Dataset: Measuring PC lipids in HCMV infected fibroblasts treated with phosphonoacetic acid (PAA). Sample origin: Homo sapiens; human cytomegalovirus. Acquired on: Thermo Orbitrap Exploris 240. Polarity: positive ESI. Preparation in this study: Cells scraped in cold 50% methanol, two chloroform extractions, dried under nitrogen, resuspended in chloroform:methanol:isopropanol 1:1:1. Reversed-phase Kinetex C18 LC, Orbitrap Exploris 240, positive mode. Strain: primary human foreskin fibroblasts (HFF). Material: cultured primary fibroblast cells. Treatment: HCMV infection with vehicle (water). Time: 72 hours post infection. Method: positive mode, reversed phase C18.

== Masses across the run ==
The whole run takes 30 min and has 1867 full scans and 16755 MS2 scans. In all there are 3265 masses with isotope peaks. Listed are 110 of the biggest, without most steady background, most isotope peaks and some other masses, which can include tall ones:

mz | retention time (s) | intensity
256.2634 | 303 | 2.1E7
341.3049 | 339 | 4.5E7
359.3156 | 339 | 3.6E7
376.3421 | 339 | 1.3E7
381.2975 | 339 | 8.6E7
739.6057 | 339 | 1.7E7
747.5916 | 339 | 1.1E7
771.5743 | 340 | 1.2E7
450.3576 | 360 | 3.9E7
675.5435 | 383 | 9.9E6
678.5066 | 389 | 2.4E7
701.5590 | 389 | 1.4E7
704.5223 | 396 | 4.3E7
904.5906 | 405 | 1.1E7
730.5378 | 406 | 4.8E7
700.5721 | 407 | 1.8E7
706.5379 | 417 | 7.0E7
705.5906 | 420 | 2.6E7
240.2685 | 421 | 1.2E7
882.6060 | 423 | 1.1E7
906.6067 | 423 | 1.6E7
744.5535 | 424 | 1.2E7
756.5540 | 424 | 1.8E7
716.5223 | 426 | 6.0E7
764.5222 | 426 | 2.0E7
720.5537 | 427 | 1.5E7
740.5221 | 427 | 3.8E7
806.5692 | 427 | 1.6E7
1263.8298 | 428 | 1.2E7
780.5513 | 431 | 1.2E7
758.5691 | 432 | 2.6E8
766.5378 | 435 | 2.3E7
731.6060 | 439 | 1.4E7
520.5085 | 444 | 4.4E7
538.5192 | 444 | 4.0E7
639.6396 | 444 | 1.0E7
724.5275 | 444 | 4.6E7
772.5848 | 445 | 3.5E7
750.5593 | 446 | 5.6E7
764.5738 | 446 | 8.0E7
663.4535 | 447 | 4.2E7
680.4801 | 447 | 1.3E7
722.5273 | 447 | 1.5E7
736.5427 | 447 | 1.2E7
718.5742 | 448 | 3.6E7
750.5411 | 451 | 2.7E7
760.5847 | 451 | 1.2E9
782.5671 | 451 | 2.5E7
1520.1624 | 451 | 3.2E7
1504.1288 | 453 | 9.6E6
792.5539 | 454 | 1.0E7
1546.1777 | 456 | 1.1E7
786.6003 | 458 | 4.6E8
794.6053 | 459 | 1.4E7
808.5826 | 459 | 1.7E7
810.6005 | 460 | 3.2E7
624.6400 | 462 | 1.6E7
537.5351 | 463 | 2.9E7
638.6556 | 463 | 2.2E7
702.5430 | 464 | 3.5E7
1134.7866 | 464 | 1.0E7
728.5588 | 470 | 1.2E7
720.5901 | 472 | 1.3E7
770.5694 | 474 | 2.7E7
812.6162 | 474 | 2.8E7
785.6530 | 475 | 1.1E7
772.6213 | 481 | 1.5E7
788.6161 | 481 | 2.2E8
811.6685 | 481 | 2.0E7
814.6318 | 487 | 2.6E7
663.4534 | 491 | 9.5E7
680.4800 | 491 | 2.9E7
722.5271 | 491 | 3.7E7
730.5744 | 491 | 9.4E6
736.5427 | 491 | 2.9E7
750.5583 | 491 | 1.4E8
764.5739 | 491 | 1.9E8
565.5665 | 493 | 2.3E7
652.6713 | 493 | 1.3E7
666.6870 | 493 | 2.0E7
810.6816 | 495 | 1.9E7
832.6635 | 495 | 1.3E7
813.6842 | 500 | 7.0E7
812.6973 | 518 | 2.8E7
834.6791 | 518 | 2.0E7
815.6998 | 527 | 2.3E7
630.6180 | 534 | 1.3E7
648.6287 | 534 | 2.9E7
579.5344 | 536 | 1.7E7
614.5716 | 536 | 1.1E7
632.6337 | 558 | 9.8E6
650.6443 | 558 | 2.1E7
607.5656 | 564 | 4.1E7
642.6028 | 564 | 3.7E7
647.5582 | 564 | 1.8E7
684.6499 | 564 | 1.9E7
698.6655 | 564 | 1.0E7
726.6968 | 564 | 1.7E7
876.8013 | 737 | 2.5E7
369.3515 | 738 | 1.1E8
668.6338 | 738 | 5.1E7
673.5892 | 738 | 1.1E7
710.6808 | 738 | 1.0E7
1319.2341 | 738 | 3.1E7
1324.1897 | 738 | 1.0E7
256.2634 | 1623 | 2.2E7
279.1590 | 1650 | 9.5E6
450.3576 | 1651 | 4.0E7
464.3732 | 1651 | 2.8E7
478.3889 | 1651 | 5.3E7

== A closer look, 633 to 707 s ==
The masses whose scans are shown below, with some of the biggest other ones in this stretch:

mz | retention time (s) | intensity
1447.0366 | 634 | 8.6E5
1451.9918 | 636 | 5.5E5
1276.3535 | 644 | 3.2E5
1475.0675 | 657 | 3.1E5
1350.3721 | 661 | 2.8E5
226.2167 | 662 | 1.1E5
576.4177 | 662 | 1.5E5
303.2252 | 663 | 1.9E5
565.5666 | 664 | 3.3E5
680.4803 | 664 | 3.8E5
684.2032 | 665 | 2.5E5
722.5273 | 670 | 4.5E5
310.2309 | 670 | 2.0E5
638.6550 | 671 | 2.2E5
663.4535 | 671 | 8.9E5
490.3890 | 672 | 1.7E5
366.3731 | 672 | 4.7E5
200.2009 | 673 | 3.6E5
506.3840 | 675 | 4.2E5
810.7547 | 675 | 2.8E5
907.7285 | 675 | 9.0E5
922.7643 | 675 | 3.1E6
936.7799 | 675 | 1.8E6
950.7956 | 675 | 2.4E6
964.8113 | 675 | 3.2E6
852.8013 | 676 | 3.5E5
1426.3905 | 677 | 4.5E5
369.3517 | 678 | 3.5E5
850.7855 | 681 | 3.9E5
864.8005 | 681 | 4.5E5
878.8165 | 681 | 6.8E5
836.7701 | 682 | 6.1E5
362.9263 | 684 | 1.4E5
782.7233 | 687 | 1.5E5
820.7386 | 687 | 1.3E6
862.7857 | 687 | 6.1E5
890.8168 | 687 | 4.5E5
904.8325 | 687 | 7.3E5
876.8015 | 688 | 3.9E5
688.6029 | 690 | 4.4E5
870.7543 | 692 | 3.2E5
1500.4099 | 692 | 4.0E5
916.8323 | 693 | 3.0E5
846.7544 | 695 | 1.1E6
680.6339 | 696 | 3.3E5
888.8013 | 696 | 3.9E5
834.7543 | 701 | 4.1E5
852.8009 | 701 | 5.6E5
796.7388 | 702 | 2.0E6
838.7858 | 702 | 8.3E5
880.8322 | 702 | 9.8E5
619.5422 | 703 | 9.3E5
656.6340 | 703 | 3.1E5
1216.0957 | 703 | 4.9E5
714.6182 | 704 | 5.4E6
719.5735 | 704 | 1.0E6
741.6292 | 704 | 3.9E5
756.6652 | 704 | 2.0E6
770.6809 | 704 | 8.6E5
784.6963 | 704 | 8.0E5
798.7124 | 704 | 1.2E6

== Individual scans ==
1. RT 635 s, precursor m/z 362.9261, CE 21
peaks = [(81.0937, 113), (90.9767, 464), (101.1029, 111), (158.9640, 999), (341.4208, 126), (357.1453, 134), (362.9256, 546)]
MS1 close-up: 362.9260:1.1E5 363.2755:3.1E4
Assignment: Reads as salt cluster ion. A better scan would help confirm this.

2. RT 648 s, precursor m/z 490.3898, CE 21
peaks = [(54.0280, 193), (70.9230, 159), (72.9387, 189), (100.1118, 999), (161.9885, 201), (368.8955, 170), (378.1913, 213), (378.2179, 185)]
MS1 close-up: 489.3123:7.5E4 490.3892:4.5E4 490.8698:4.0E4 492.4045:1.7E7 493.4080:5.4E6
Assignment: Not annotated.

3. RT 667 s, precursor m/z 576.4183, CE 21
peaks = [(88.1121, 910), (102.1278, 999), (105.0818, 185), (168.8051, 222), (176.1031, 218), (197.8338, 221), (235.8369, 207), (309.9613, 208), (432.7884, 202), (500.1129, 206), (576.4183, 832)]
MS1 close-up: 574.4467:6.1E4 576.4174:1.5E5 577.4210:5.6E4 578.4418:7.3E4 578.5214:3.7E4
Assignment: Unassigned.

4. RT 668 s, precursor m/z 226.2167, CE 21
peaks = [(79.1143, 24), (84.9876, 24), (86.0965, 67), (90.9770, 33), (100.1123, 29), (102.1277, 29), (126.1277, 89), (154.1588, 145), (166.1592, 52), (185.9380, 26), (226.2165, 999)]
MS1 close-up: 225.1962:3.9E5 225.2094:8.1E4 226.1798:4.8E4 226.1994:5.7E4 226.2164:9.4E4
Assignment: Best ion formula, uncertain: C14H28NO+. The spectrum may be mixed.
Annotated peaks: 86.0965 = C5H12N+ | 100.1123 = C6H14N+ | 102.1277 = C6H16N+ | 126.1277 = C8H16N+ | 154.1588 = C10H20N+ | 166.1592 = C11H20N+ | 226.2165 = C14H28NO+ (precursor)

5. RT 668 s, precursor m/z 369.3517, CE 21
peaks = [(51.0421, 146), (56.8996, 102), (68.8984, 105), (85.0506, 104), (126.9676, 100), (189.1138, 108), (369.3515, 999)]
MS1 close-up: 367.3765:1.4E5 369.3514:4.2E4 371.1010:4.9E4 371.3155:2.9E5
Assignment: The ion is C27H45+. A better scan would help confirm this.

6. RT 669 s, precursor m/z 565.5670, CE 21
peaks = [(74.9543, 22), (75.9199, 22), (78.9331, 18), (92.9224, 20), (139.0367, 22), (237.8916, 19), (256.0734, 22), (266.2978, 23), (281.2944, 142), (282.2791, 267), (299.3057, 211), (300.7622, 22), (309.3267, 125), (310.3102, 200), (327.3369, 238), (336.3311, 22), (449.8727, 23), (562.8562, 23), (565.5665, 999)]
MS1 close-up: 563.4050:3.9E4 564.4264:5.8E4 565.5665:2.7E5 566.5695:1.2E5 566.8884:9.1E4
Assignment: [M+H]+ of C36H72N2O2; probably N-[2-(hexadecanoylamino)ethyl]octadecanamide, CCCCCCCCCCCCCCCCCC(=O)NCCNC(=O)CCCCCCCCCCCCCCC or a near isomer.
Annotated peaks: 281.2944 = C18H37N2+ | 282.2791 = C18H36NO+ | 299.3057 = C18H39N2O+ | 309.3267 = C20H41N2+ | 310.3102 = C20H40NO+ | 327.3369 = C20H43N2O+ | 565.5665 = C36H73N2O2+ (precursor)

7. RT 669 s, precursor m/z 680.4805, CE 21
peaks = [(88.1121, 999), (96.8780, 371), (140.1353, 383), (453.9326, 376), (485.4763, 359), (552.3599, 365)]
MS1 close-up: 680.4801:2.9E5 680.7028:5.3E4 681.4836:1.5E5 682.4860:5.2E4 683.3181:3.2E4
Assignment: The ion is C42H67NO4P+. This ion alone may not settle the call.

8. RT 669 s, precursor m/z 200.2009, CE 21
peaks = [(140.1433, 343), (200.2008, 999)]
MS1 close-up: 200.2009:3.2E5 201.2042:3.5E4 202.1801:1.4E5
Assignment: Ion C12H26NO+, likely [M+H]+ of C12H25NO; structure open.
Annotated peaks: 140.1433 = C9H18N+ | 200.2008 = C12H26NO+ (precursor)

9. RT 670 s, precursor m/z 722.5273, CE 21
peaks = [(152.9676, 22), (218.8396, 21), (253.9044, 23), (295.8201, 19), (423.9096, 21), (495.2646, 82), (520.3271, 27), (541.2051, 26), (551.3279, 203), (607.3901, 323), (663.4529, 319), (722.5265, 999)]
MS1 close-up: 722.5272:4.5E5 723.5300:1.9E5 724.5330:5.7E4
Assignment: Neutral losses: C3H9N to 663.4529. Tentative formulas, best first: C45H73NO4P+ 0.36.

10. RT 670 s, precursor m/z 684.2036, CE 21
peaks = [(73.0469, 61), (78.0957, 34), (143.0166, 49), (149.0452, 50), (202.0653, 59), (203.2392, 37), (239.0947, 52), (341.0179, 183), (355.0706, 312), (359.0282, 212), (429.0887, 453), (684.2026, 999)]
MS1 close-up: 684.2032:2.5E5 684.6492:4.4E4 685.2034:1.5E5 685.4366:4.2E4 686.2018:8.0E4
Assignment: Reads as siloxane background ion.

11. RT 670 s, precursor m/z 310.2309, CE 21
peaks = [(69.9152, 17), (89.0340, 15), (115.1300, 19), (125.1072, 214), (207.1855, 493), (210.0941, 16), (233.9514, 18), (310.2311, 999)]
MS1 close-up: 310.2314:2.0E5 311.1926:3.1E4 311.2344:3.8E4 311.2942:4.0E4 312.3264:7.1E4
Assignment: Best ion formula, uncertain: C17H32N3S+. A better scan would help confirm this.
Structure candidates for C17H31N3S [M+H]+, most likely first: 0.18 N,N'-dicyclohexylthiomorpholine-4-carboximidamide, C1CCC(N=C(NC2CCCCC2)N2CCSCC2)CC1 | 0.82 not listed
Annotated peaks: 125.1072 = C7H13N2+ | 207.1855 = C13H23N2+ | 310.2311 = C17H32N3S+ (precursor)

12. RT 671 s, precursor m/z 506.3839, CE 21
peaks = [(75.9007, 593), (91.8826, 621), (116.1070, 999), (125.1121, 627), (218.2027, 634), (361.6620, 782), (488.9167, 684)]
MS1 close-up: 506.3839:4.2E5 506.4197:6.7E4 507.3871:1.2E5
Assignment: Best ion formula, uncertain: C30H52NO5+. Much of the strong signal is not assigned to this ion.

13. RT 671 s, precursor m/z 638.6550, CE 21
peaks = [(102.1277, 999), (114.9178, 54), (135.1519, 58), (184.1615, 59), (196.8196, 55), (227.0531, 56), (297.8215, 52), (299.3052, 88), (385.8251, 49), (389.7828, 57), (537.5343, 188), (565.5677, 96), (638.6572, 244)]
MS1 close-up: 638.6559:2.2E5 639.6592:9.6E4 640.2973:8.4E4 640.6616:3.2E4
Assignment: Tentative formulas, best first: C40H84N3O2+ 0.37.

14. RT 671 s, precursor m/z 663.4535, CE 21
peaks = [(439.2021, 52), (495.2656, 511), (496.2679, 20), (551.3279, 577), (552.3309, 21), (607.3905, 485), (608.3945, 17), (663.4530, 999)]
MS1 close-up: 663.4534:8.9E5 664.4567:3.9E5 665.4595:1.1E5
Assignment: Likely Tris(2,4-di-tert-butylphenyl)phosphate, CC(C)(C)c1ccc(OP(=O)(Oc2ccc(C(C)(C)C)cc2C(C)(C)C)Oc2ccc(C(C)(C)C)cc2C(C)(C)C)c(C(C)(C)C)c1 (C42H63O4P, [M+H]+).
Structure candidates for C42H63O4P [M+H]+, most likely first: 0.81 Tris(2,4-di-tert-butylphenyl)phosphate, CC(C)(C)c1ccc(OP(=O)(Oc2ccc(C(C)(C)C)cc2C(C)(C)C)Oc2ccc(C(C)(C)C)cc2C(C)(C)C)c(C(C)(C)C)c1 | 0.19 not listed
Annotated peaks: 439.2021 = C26H32O4P+ | 495.2656 = C30H40O4P+ | 551.3279 = C34H48O4P+ | 607.3905 = C38H56O4P+ | 663.4530 = C42H64O4P+ (precursor)

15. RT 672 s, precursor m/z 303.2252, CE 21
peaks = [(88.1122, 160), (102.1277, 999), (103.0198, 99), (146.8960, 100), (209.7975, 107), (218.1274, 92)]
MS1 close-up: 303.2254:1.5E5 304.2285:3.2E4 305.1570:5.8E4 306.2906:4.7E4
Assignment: No confident match or formula.

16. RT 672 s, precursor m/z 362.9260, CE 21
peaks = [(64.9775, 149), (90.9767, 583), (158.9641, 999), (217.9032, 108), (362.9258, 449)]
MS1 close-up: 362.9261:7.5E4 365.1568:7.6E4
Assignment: Reads as salt cluster ion.

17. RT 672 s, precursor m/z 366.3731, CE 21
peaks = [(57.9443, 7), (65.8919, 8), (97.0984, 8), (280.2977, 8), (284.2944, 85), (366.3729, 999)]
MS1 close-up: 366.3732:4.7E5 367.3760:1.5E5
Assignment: Best ion formula, uncertain: C24H48NO+.
Structure candidates for C24H47NO [M+H]+, most likely first: 0.14 N-cyclohexyloctadecanamide, CCCCCCCCCCCCCCCCCC(=O)NC1CCCCC1 | 0.86 not listed
Annotated peaks: 284.2944 = C18H38NO+ | 366.3729 = C24H48NO+ (precursor)

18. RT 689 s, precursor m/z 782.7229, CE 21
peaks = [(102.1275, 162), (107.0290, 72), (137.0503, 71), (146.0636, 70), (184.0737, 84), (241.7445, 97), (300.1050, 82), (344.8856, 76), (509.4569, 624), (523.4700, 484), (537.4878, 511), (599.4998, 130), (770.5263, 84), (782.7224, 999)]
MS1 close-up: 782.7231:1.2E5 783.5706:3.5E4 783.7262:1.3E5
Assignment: The ion is C48H96NO6+.
Annotated peaks: 509.4569 = C32H61O4+ | 537.4878 = C34H65O4+ | 782.7224 = C48H96NO6+ (precursor)

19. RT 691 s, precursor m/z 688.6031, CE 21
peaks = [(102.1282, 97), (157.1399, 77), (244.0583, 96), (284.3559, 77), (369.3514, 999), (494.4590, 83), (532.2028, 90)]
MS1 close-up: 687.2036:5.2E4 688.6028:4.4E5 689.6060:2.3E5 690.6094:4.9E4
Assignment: [M+NH4]+ of CE 20:5, C47H74O2 (rule-based lipid annotation).
Annotated peaks: 102.1282 = C6H16N+ | 369.3514 = C27H45+

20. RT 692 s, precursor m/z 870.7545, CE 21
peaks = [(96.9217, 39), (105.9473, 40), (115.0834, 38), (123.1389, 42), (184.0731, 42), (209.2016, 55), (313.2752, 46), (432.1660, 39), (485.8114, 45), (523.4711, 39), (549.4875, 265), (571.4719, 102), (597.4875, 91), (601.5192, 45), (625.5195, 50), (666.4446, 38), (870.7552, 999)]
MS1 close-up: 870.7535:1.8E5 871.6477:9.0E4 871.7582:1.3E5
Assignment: [M+NH4]+ of TG 52:5, C55H96O6 (rule-based lipid annotation).
Annotated peaks: 523.4711 = C33H63O4+ | 549.4875 = C35H65O4+ | 571.4719 = C37H63O4+ | 597.4875 = C39H65O4+ | 601.5192 = C39H69O4+ | 625.5195 = C41H69O4+ | 870.7552 = C55H100NO6+ (precursor)

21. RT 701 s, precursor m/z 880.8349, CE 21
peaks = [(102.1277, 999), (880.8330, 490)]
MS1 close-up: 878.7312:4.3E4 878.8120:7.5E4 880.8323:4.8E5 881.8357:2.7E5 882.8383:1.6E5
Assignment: Best ion formula, uncertain: C55H110NO6+. A better scan would help confirm this.

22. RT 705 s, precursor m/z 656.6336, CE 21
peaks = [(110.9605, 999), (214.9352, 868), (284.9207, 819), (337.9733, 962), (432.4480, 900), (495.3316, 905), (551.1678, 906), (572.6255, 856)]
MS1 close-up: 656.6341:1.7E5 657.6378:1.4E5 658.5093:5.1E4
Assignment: Reads as inorganic or metal-containing ion.

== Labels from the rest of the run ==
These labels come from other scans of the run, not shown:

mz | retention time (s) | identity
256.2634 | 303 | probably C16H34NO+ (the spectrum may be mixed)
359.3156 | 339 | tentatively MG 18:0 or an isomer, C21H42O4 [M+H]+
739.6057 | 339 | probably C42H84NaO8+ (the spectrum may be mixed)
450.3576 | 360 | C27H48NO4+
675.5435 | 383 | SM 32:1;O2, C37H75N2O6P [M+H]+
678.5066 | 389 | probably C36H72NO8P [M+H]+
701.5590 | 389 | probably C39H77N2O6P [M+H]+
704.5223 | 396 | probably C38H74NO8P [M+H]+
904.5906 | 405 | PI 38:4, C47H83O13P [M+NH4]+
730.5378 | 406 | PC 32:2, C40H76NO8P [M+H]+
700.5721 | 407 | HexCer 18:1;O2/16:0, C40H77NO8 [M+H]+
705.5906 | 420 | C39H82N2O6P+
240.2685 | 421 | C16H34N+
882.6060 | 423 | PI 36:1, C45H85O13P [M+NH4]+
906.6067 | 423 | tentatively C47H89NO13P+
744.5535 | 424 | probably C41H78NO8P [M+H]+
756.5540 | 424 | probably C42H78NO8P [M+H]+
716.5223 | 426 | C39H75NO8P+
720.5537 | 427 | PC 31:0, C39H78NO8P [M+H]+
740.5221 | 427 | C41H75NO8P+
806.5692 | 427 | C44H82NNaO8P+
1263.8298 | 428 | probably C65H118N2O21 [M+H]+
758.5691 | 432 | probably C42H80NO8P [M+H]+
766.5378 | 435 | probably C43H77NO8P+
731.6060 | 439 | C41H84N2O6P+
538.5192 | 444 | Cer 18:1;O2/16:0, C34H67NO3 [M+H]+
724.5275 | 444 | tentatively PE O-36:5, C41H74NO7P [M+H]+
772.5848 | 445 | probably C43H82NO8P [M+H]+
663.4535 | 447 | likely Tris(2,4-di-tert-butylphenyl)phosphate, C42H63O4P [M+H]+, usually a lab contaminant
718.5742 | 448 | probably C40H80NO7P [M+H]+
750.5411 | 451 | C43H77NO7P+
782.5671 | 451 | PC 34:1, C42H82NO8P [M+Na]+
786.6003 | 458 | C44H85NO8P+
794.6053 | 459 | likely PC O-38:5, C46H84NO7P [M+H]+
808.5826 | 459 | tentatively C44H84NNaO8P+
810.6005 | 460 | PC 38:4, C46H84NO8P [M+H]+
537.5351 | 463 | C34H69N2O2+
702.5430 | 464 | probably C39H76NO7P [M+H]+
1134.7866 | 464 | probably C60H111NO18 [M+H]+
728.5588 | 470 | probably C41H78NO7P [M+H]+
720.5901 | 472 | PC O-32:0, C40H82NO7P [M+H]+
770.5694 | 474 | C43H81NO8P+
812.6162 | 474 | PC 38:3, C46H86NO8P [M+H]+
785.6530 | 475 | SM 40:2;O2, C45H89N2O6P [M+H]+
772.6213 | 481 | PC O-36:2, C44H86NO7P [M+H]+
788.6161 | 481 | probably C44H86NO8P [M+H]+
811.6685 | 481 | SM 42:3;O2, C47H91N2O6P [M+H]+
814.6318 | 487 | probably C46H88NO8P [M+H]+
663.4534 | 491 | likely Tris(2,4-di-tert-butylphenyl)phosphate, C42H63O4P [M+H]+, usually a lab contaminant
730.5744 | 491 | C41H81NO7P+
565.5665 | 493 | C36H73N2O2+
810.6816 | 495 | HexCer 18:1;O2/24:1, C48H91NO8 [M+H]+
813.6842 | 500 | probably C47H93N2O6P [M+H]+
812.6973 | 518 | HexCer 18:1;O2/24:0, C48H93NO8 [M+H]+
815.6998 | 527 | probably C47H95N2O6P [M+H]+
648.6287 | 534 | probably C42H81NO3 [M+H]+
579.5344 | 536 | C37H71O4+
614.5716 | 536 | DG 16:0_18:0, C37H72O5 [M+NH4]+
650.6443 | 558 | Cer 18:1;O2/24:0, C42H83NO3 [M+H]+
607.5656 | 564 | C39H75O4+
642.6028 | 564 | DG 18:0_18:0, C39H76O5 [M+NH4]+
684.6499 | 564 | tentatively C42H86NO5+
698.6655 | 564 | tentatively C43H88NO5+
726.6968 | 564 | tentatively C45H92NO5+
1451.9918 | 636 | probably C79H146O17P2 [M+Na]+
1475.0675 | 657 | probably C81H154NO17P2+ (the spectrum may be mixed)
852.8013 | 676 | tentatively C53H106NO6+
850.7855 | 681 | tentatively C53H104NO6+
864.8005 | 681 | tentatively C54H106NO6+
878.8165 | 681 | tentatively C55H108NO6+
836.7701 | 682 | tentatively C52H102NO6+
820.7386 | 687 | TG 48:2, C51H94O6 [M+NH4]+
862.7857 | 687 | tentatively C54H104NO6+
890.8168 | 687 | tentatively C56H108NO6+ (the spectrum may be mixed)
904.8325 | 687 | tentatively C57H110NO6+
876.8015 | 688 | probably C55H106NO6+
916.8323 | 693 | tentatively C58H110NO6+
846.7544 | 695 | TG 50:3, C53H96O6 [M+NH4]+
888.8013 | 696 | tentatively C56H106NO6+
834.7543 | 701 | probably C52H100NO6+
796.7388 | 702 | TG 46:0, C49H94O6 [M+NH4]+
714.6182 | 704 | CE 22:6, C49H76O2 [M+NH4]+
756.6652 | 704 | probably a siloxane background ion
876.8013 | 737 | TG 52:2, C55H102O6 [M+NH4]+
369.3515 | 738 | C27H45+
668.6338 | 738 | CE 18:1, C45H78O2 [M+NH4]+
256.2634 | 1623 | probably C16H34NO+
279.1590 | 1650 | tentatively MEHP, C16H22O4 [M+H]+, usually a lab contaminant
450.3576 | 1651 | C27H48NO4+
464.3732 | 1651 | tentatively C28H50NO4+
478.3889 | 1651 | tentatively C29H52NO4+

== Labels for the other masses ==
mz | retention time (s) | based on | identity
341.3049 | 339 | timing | probably [M+H-H2O]+ of the molecule that gives 359.3156 (tentatively MG 18:0 or an isomer)
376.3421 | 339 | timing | probably [M+NH4]+ of the molecule that gives 359.3156 (tentatively MG 18:0 or an isomer)
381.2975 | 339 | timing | probably [M+Na]+ of the molecule that gives 359.3156 (tentatively MG 18:0 or an isomer)
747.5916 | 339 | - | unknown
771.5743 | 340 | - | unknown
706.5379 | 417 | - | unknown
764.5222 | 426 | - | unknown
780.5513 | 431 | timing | probably [M+Na]+ of the molecule that gives 758.5691 (C42H80NO8P)
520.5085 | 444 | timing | probably [M+H-H2O]+ of the molecule that gives 538.5192 (Cer 18:1;O2/16:0)
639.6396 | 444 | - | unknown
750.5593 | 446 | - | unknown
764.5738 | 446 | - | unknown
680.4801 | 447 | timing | probably [M+NH4]+ of the molecule that gives 663.4535 (likely Tris(2,4-di-tert-butylphenyl)phosphate), usually a lab contaminant
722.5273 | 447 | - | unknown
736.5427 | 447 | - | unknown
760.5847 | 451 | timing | probably [M+H]+ of the molecule that gives 782.5671 (PC 34:1)
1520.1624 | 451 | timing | probably [2M+H]+ of the molecule that gives 782.5671 (PC 34:1)
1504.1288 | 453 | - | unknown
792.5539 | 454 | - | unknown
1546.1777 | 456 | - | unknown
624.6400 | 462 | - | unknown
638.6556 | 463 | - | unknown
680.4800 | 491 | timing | probably [M+NH4]+ of the molecule that gives 663.4534 (likely Tris(2,4-di-tert-butylphenyl)phosphate), usually a lab contaminant
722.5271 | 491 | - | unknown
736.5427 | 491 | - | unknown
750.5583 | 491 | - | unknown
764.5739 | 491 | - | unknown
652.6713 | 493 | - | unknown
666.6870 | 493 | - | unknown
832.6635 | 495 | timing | probably [M+Na]+ of the molecule that gives 810.6816 (HexCer 18:1;O2/24:1)
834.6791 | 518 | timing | probably [M+Na]+ of the molecule that gives 812.6973 (HexCer 18:1;O2/24:0)
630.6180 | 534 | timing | probably [M+H-H2O]+ of the molecule that gives 648.6287 (C42H81NO3)
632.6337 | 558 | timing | probably [M+H-H2O]+ of the molecule that gives 650.6443 (Cer 18:1;O2/24:0)
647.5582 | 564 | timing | probably [M+Na]+ of the molecule that gives 642.6028 (DG 18:0_18:0)
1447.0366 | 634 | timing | probably [M+NH4]+ of the molecule that gives 1451.9918 (C79H146O17P2)
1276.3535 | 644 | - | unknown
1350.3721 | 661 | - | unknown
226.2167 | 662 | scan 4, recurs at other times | tentatively C14H28NO+ (the spectrum may be mixed) (perhaps background, or a peak's tail)
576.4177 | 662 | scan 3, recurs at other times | unknown (perhaps background, or a peak's tail)
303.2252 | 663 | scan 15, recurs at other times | unknown (perhaps background, or a peak's tail)
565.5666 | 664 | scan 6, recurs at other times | likely N-[2-(hexadecanoylamino)ethyl]octadecanamide or an isomer, C36H72N2O2 [M+H]+, usually a lab contaminant (perhaps background, or a peak's tail)
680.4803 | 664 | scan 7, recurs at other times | probably C42H67NO4P+ (perhaps background, or a peak's tail)
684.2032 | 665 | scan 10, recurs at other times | probably a siloxane background ion (perhaps background, or a peak's tail)
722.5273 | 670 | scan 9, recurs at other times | unknown (perhaps background, or a peak's tail)
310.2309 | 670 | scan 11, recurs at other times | tentatively C17H32N3S+ (perhaps background, or a peak's tail)
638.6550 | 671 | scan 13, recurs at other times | unknown (perhaps background, or a peak's tail)
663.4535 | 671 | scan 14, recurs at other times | likely Tris(2,4-di-tert-butylphenyl)phosphate, C42H63O4P [M+H]+, usually a lab contaminant (perhaps background, or a peak's tail)
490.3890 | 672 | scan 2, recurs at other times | unknown (perhaps background, or a peak's tail)
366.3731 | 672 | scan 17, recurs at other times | tentatively C24H48NO+ (perhaps background, or a peak's tail)
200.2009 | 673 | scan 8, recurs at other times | probably C12H25NO [M+H]+ (perhaps background, or a peak's tail)
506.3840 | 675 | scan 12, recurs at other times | tentatively C30H52NO5+ (the spectrum may be mixed) (perhaps background, or a peak's tail)
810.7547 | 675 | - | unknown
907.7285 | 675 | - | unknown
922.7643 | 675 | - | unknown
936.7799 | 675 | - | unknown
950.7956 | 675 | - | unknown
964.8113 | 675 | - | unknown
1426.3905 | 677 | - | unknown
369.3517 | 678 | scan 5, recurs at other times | probably C27H45+ (perhaps background, or a peak's tail)
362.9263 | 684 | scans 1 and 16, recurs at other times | probably a salt cluster ion (perhaps background, or a peak's tail)
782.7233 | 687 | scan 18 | C48H96NO6+
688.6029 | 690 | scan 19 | CE 20:5, C47H74O2 [M+NH4]+
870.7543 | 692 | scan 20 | TG 52:5, C55H96O6 [M+NH4]+
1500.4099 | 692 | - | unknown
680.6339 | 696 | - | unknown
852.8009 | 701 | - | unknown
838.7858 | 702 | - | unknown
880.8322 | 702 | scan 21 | tentatively C55H110NO6+
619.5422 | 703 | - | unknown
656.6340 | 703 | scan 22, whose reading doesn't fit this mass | unknown
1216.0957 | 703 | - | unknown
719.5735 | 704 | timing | probably [M+Na]+ of the molecule that gives 714.6182 (CE 22:6)
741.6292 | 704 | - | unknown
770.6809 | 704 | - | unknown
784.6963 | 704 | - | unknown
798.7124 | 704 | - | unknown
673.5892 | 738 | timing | probably [M+Na]+ of the molecule that gives 668.6338 (CE 18:1)
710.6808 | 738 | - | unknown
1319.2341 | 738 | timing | probably [2M+NH4]+ of the molecule that gives 668.6338 (CE 18:1)
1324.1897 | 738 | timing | probably [2M+Na]+ of the molecule that gives 668.6338 (CE 18:1)

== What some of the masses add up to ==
- At 339 s, 4 masses probably come from one molecule, tentatively MG 18:0 or an isomer (C21H42O4): 359.3156 [M+H]+, 381.2975 [M+Na]+, 376.3421 [M+NH4]+ and 341.3049 [M+H-H2O]+.
- At 432 s, 2 masses probably come from one molecule, C42H80NO8P: 758.5691 [M+H]+ and 780.5513 [M+Na]+.
- At 444 s, 2 masses probably come from one molecule, Cer 18:1;O2/16:0 (C34H67NO3): 538.5192 [M+H]+ and 520.5085 [M+H-H2O]+.
- At 447 s, 2 masses probably come from one molecule, likely Tris(2,4-di-tert-butylphenyl)phosphate (C42H63O4P), usually a lab contaminant: 663.4535 [M+H]+ and 680.4801 [M+NH4]+.
- At 451 s, 3 masses probably come from one molecule, PC 34:1 (C42H82NO8P): 782.5671 [M+Na]+, 760.5847 [M+H]+ and 1520.1624 [2M+H]+.
- At 491 s, 2 masses probably come from one molecule, likely Tris(2,4-di-tert-butylphenyl)phosphate (C42H63O4P), usually a lab contaminant: 663.4534 [M+H]+ and 680.4800 [M+NH4]+.
- At 495 s, 2 masses probably come from one molecule, HexCer 18:1;O2/24:1 (C48H91NO8): 810.6816 [M+H]+ and 832.6635 [M+Na]+.
- At 518 s, 2 masses probably come from one molecule, HexCer 18:1;O2/24:0 (C48H93NO8): 812.6973 [M+H]+ and 834.6791 [M+Na]+.
- At 534 s, 2 masses probably come from one molecule, C42H81NO3: 648.6287 [M+H]+ and 630.6180 [M+H-H2O]+.
- At 558 s, 2 masses probably come from one molecule, Cer 18:1;O2/24:0 (C42H83NO3): 650.6443 [M+H]+ and 632.6337 [M+H-H2O]+.
- At 564 s, 2 masses probably come from one molecule, DG 18:0_18:0 (C39H76O5): 642.6028 [M+NH4]+ and 647.5582 [M+Na]+.
- At 636 s, 2 masses probably come from one molecule, C79H146O17P2: 1451.9918 [M+Na]+ and 1447.0366 [M+NH4]+.
- At 704 s, 2 masses probably come from one molecule, CE 22:6 (C49H76O2): 714.6182 [M+NH4]+ and 719.5735 [M+Na]+.
- At 738 s, 4 masses probably come from one molecule, CE 18:1 (C45H78O2): 668.6338 [M+NH4]+, 673.5892 [M+Na]+, 1324.1897 [2M+Na]+ and 1319.2341 [2M+NH4]+.